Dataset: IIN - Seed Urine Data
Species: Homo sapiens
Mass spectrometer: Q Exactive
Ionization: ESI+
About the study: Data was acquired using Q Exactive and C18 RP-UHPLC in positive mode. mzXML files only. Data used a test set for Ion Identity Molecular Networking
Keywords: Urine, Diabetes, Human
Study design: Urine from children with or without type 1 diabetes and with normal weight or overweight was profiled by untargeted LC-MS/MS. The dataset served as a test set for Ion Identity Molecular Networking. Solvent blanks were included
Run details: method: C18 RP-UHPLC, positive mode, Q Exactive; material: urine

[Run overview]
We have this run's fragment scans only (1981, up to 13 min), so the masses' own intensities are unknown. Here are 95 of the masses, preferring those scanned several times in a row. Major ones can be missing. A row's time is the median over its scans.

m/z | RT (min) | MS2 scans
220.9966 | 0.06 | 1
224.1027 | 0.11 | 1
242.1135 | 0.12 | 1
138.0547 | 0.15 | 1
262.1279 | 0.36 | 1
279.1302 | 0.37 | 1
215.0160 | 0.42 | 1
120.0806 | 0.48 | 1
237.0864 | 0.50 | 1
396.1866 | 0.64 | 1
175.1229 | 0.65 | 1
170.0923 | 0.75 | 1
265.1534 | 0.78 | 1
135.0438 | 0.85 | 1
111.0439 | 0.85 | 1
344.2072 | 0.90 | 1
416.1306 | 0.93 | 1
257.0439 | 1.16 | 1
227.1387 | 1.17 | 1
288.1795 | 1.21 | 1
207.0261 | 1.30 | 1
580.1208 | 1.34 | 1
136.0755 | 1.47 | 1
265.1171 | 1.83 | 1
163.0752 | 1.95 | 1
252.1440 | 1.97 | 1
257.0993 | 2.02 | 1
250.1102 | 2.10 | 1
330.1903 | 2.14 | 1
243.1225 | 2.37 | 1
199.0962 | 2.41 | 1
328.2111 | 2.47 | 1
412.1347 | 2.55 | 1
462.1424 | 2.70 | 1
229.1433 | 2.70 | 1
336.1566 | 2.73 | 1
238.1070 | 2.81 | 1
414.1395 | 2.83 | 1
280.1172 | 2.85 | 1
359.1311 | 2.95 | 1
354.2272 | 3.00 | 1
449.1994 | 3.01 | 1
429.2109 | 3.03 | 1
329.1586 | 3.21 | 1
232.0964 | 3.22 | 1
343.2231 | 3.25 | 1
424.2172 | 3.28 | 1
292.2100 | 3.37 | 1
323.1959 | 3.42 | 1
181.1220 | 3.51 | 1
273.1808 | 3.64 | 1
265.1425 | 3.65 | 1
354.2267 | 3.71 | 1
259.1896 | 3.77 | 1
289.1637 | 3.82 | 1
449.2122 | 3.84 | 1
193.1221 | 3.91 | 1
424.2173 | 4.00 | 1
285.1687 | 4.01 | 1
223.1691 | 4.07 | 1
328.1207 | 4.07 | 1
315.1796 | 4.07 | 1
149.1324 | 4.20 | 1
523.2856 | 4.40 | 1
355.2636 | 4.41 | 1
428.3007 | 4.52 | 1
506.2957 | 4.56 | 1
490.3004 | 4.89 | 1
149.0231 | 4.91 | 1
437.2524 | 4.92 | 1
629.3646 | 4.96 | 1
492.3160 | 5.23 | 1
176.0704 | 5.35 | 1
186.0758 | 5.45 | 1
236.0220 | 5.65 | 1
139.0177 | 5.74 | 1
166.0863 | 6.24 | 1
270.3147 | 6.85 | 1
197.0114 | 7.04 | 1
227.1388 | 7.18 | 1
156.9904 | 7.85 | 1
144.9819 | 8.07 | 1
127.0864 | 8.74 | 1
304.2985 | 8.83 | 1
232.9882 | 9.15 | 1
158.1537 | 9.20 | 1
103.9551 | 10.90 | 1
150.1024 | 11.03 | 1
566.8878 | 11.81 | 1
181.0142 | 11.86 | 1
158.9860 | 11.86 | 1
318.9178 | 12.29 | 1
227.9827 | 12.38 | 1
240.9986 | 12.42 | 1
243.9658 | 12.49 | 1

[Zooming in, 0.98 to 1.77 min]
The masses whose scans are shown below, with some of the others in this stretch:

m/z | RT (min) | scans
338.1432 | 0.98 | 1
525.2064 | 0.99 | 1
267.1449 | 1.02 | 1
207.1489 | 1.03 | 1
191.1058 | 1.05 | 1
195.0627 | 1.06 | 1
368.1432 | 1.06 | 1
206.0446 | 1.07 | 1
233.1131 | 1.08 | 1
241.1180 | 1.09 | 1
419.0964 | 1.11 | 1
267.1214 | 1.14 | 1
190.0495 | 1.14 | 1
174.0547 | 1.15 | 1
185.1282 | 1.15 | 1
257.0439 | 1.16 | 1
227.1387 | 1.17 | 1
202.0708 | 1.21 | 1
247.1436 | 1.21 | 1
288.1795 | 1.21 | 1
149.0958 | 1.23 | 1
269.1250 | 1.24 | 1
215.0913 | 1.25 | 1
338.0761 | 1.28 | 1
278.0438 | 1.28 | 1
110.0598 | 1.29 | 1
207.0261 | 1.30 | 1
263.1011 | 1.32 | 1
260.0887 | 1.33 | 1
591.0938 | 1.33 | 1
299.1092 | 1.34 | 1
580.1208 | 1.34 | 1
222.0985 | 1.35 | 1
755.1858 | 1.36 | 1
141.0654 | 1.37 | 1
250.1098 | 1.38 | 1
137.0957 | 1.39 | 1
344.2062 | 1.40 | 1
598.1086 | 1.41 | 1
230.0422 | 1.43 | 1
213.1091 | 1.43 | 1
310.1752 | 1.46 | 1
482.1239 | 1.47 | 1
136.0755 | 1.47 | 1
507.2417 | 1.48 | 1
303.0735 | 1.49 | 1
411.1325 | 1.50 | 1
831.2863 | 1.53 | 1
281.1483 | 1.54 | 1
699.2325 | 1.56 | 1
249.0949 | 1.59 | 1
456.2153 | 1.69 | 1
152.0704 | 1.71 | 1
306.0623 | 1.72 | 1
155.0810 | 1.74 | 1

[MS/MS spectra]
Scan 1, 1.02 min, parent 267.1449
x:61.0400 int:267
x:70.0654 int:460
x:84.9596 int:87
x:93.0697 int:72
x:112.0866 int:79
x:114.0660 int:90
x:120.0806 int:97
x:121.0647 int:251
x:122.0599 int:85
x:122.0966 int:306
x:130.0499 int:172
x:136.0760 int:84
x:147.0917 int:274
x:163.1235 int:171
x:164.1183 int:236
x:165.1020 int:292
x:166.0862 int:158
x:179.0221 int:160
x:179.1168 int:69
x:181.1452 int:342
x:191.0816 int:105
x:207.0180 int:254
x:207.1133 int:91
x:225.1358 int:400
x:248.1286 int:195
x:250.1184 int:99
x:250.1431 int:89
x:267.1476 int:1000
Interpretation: Mass differences fit NH3 to 250.1184, C3H2O3 to 181.1452. Fragments with one fitting formula: 147.0917 C9H11N2+, 130.0499 C5H8NO3+, 122.0966 C8H12N+, 121.0647 C8H9O+, 70.0654 C4H8N+. Candidate ion formulas, none certain: C12H19N4O3+, score 0.90. If right, neutral C12H18N4O3, [M+H]+.

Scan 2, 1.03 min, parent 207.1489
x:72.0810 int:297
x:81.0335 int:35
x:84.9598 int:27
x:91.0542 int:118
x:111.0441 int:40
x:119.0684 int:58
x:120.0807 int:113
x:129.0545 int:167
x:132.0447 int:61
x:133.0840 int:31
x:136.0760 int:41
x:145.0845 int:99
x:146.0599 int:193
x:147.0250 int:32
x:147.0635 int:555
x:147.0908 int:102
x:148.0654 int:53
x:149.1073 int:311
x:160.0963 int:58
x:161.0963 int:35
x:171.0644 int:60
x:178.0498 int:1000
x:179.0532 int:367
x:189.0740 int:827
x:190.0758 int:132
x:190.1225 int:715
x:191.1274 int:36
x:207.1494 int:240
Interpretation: Mass differences fit NH3 to 190.1225. Ion C12H19N2O+, likely [M+H]+ of C12H18N2O; structure open. Some main peaks are unassigned, so the spectrum may be mixed.

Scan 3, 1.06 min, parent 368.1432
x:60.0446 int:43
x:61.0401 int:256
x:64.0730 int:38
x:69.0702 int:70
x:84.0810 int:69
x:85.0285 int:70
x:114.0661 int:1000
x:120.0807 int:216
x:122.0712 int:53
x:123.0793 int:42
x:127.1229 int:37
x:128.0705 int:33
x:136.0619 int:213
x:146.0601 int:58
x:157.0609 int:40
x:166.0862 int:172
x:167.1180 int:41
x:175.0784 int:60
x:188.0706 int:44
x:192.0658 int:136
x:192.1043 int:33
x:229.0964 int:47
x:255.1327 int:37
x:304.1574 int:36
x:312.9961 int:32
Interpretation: [M+H]+ of C16H21N3O7; a weak lead is Asp-Ser-Phe, NC(CC(=O)O)C(=O)NC(CO)C(=O)NC(Cc1ccccc1)C(=O)O or something close to it. Estimated probability 0.51.
Possible structures for C16H21N3O7 [M+H]+ (probability):
- 6% Asp-Ser-Phe, NC(CC(=O)O)C(=O)NC(CO)C(=O)NC(Cc1ccccc1)C(=O)O
- 5% Ser-Asp-Phe, NC(CO)C(=O)NC(CC(=O)O)C(=O)NC(Cc1ccccc1)C(=O)O
- 89% not listed

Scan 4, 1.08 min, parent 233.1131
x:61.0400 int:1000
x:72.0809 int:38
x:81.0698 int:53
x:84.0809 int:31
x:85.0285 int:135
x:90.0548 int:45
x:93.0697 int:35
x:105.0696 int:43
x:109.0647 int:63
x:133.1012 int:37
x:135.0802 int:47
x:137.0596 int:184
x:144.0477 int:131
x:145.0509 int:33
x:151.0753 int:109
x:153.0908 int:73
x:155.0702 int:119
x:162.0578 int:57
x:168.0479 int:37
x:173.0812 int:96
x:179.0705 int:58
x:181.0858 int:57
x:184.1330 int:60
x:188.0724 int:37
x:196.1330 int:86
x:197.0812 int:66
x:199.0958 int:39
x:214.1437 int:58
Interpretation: Fragments with one fitting formula: 155.0702 C8H11O3+, 109.0647 C7H9O+, 85.0285 C4H5O2+, 81.0698 C6H9+. Candidate ion formulas, none certain: C9H17N2O5+, score 0.27.

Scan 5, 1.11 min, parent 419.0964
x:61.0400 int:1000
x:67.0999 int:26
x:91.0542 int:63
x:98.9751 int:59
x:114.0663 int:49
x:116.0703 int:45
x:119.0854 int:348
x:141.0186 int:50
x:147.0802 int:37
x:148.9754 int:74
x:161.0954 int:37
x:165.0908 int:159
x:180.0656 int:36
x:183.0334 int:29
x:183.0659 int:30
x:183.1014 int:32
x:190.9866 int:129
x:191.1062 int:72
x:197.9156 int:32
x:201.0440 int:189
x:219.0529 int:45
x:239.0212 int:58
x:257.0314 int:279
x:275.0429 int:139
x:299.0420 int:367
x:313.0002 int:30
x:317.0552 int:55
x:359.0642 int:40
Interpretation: Fragments with one fitting formula: 141.0186 C6H5O4+, 119.0854 C9H11+, 91.0542 C7H7+.

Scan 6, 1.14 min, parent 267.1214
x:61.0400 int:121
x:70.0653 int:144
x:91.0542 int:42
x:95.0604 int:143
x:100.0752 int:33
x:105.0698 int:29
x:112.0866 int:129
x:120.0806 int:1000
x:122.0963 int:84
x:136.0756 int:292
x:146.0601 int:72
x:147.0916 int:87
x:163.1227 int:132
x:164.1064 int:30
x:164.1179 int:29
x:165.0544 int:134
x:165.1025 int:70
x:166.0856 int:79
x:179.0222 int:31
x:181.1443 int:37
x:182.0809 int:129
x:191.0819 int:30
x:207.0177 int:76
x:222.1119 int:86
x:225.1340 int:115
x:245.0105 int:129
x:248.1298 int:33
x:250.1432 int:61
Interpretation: Fragments with one fitting formula: 163.1227 C10H15N2+, 136.0756 C8H10NO+, 120.0806 C8H10N+, 95.0604 C5H7N2+, 70.0653 C4H8N+.

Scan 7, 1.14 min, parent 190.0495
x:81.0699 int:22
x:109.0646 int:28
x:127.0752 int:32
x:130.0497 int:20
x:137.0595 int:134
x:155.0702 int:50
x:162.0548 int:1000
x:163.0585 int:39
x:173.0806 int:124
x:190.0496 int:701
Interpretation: Mass differences fit CO to 162.0548. Tentatively Kynurenic acid, O=C(O)c1cc(=O)c2ccccc2[nH]1 (C10H7NO3, [M+H]+). Estimated probability 0.63.
Possible structures for C10H7NO3 [M+H]+ (probability):
- 63% Kynurenic acid, O=C(O)c1cc(=O)c2ccccc2[nH]1
- 6% 8-hydroxy-2-quinolinecarboxylic acid, O=C(O)c1ccc2cccc(O)c2n1
- 31% not listed

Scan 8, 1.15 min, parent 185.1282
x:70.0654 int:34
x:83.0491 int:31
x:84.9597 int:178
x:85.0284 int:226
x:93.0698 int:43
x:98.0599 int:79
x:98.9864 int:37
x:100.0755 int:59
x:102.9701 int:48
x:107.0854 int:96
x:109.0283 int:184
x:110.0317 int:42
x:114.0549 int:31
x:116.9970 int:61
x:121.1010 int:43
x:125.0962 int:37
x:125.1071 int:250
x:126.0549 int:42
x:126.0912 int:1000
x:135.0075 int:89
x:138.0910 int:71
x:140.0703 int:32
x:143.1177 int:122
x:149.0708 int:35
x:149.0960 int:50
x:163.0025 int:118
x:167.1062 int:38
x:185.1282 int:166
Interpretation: Mass differences fit C2H2O to 143.1177, C2H4O2 to 125.1071. [M+H]+ of C9H16N2O2; a weak lead is N-[3-(2-oxopyrrolidin-1-yl)propyl]acetamide, CC(=O)NCCCN1CCCC1=O or something close to it. Estimated probability 0.51.
Possible structures for C9H16N2O2 [M+H]+ (probability):
- 48% N-[3-(2-oxopyrrolidin-1-yl)propyl]acetamide, CC(=O)NCCCN1CCCC1=O
- 52% not listed

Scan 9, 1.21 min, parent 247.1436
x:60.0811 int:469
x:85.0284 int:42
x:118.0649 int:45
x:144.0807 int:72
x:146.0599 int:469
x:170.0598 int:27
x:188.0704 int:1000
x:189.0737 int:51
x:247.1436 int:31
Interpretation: C14H18N2O2, seen as [M+H]+. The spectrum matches Hypaphorine, C[N+](C)(C)C(Cc1c[nH]c2ccccc12)C(=O)[O-] (MSI level 2). No standard was run, so an isomer is possible.

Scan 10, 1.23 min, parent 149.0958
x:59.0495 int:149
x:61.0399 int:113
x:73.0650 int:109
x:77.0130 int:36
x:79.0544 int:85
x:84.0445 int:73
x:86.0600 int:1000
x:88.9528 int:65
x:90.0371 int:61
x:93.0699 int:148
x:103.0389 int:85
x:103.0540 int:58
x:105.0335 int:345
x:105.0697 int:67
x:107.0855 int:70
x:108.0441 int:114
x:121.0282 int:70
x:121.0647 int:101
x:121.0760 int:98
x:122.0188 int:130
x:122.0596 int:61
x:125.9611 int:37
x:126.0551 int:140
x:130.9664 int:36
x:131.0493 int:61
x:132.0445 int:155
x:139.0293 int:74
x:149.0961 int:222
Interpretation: Mass differences fit C2H4 to 121.0647. Best ion formula, uncertain: C10H13O+. This spectrum alone may not be enough to confirm it.

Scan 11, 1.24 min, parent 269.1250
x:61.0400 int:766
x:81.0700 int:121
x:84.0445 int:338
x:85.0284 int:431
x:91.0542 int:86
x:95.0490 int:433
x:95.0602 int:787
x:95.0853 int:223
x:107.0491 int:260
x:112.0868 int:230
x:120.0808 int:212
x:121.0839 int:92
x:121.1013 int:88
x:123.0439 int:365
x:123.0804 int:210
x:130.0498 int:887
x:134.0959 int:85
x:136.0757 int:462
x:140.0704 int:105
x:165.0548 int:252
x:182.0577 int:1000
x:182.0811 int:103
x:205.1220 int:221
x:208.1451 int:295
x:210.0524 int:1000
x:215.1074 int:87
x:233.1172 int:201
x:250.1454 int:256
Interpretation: Comes out with scan 9, and the two masses fit one molecule, C14H18N2O2, as [M+H]+ there and [M+Na]+ here. The ion is then C14H18N2NaO2+.

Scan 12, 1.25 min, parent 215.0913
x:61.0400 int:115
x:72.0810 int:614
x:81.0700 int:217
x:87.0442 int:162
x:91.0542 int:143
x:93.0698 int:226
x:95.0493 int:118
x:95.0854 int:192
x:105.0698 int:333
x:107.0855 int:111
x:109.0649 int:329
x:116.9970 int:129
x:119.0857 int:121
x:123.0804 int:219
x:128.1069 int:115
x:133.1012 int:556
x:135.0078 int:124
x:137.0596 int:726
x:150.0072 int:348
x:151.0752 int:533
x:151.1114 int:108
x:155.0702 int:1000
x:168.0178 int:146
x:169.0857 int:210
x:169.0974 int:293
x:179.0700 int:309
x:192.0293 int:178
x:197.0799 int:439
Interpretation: Mass differences fit H2O to 197.0799, 2 H2O to 179.0700, C2H4O2 to 155.0702, CH2O2 + H2O to 151.0752. Fragments with one fitting formula: 155.0702 C8H11O3+, 109.0649 C7H9O+, 105.0698 C8H9+, 93.0698 C7H9+, 72.0810 C4H10N+.

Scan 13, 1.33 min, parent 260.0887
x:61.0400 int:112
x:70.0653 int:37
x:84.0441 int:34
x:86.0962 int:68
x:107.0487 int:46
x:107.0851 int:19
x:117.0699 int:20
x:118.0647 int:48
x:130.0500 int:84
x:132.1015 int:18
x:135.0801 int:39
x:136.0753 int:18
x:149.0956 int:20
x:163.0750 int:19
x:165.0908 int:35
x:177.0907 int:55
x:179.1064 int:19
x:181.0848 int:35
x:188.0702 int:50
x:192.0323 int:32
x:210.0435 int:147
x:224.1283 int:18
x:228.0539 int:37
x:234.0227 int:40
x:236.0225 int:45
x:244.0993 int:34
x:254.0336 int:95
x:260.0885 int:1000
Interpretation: Best ion formula, uncertain: C12H15NNaO4+. Another ion of the same compound would help confirm this. Estimated probability 0.73.

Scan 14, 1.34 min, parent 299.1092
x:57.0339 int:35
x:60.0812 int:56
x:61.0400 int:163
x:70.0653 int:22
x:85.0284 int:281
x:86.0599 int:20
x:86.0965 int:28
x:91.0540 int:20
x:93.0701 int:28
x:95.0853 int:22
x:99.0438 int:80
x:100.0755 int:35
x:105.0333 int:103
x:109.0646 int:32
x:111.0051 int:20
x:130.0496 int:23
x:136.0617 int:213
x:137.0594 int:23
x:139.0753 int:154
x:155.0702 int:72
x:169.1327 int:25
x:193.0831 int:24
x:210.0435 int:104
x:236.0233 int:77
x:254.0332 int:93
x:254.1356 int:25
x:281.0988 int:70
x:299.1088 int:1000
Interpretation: Mass differences fit H2O to 281.0988. Fragments with one fitting formula: 155.0702 C8H11O3+, 136.0617 C5H6N5+, 85.0284 C4H5O2+, 60.0812 C3H10N+, 57.0339 C3H5O+. Candidate ion formulas, none certain: C10H15N6O5+, score 0.73. If right, neutral C10H14N6O5, [M+H]+.

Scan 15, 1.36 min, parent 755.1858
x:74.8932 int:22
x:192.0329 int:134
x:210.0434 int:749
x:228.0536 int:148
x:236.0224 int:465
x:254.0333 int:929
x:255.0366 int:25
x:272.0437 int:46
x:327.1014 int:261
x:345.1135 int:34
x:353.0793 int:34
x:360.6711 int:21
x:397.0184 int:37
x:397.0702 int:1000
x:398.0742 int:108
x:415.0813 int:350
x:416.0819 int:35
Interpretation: Candidate ion formulas, none certain: C23H40N4O22P+, score 0.17.

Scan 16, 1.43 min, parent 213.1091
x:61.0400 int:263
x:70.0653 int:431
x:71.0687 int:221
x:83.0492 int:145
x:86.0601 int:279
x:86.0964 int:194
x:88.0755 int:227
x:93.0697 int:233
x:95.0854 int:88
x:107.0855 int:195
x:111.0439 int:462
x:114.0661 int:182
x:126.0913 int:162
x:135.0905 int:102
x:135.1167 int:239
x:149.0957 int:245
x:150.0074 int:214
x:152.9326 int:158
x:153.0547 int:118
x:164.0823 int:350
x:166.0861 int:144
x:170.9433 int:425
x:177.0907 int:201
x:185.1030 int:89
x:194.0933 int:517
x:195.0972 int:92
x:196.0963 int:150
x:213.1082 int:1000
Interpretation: Fragments with one fitting formula: 153.0547 C8H9O3+, 114.0661 C4H8N3O+, 88.0755 C4H10NO+.

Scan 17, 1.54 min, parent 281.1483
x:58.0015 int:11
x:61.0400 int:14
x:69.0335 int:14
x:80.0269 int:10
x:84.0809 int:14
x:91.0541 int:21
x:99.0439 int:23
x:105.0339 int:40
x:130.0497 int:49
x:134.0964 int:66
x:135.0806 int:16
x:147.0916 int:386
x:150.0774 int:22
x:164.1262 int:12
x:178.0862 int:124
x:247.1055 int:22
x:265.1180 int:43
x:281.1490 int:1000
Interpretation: Fragments with one fitting formula: 150.0774 C6H8N5+, 147.0916 C9H11N2+, 134.0964 C9H12N+, 130.0497 C5H8NO3+, 99.0439 C5H7O2+. Candidate ion formulas, none certain: C14H21N2O4+, score 0.35.

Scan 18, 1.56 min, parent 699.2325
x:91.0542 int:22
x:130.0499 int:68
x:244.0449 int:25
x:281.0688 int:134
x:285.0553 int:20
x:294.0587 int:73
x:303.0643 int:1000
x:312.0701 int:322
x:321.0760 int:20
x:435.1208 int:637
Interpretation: Fragments with one fitting formula: 130.0499 C5H8NO3+. Candidate ion formulas, none certain: C22H44N4O19P+, score 0.09.

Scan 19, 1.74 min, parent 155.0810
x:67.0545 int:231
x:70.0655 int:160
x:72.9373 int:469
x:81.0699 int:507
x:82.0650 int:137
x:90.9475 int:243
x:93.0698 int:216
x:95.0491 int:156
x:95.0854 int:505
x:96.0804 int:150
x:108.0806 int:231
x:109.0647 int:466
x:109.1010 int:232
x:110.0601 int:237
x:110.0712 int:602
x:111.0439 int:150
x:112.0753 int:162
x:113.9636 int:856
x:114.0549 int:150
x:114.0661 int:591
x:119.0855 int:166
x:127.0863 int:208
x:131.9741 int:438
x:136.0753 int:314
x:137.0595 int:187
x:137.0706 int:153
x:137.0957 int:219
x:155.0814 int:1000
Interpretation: Mass differences fit H2O to 137.0706, CO to 127.0863, HNCO to 112.0753, CH3NO to 110.0601. Best ion formula, uncertain: C7H11N2O2+.

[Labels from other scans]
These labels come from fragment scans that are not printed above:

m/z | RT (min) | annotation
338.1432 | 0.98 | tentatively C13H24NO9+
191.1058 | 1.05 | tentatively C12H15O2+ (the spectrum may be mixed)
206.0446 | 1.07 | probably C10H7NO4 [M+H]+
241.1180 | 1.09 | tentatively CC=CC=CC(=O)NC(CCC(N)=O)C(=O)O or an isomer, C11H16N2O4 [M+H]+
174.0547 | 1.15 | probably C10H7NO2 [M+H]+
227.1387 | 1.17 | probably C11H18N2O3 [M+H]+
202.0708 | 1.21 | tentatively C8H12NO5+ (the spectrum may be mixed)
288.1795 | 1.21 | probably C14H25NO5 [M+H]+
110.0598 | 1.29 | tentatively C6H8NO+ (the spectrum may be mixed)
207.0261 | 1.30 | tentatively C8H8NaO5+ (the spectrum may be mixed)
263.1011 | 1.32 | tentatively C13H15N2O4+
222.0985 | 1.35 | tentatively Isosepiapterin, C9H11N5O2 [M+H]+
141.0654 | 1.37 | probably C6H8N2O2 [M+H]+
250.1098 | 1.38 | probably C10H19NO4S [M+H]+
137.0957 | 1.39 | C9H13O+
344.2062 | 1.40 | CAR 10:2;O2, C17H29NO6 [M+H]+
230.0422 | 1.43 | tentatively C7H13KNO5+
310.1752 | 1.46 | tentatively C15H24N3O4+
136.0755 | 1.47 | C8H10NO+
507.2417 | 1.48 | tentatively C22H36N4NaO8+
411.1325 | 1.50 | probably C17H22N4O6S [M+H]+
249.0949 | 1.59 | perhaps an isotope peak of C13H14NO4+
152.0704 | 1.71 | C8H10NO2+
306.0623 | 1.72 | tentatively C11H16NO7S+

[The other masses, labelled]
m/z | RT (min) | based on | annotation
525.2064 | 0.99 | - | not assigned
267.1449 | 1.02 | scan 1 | not assigned
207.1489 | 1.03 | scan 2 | probably C12H18N2O [M+H]+ (the spectrum may be mixed)
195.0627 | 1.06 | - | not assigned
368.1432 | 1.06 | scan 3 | tentatively Asp-Ser-Phe or an isomer, C16H21N3O7 [M+H]+
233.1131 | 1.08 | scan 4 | not assigned
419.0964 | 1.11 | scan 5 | not assigned
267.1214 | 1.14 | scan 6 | not assigned
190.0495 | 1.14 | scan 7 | tentatively Kynurenic acid, C10H7NO3 [M+H]+
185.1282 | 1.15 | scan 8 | tentatively N-[3-(2-oxopyrrolidin-1-yl)propyl]acetamide or an isomer, C9H16N2O2 [M+H]+
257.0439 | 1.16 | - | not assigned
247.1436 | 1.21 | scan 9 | putatively Hypaphorine, C14H18N2O2 [M+H]+
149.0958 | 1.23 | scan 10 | tentatively C10H13O+
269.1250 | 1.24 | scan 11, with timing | probably [M+Na]+ of the molecule that gives 247.1436 (putatively Hypaphorine)
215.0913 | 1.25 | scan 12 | not assigned
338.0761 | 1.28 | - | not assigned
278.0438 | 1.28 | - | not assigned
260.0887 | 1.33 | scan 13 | tentatively C12H15NNaO4+
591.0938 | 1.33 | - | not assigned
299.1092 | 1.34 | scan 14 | not assigned
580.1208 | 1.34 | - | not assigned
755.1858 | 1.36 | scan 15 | not assigned
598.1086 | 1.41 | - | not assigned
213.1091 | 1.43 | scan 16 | not assigned
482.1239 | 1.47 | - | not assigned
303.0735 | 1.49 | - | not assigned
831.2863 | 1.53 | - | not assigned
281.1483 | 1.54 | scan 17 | not assigned
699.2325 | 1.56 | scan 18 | not assigned
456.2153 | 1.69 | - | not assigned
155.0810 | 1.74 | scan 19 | tentatively C7H11N2O2+

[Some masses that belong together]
- At 1.21 min, 2 masses probably come from one molecule, putatively Hypaphorine (C14H18N2O2): 247.1436 [M+H]+ and 269.1250 [M+Na]+.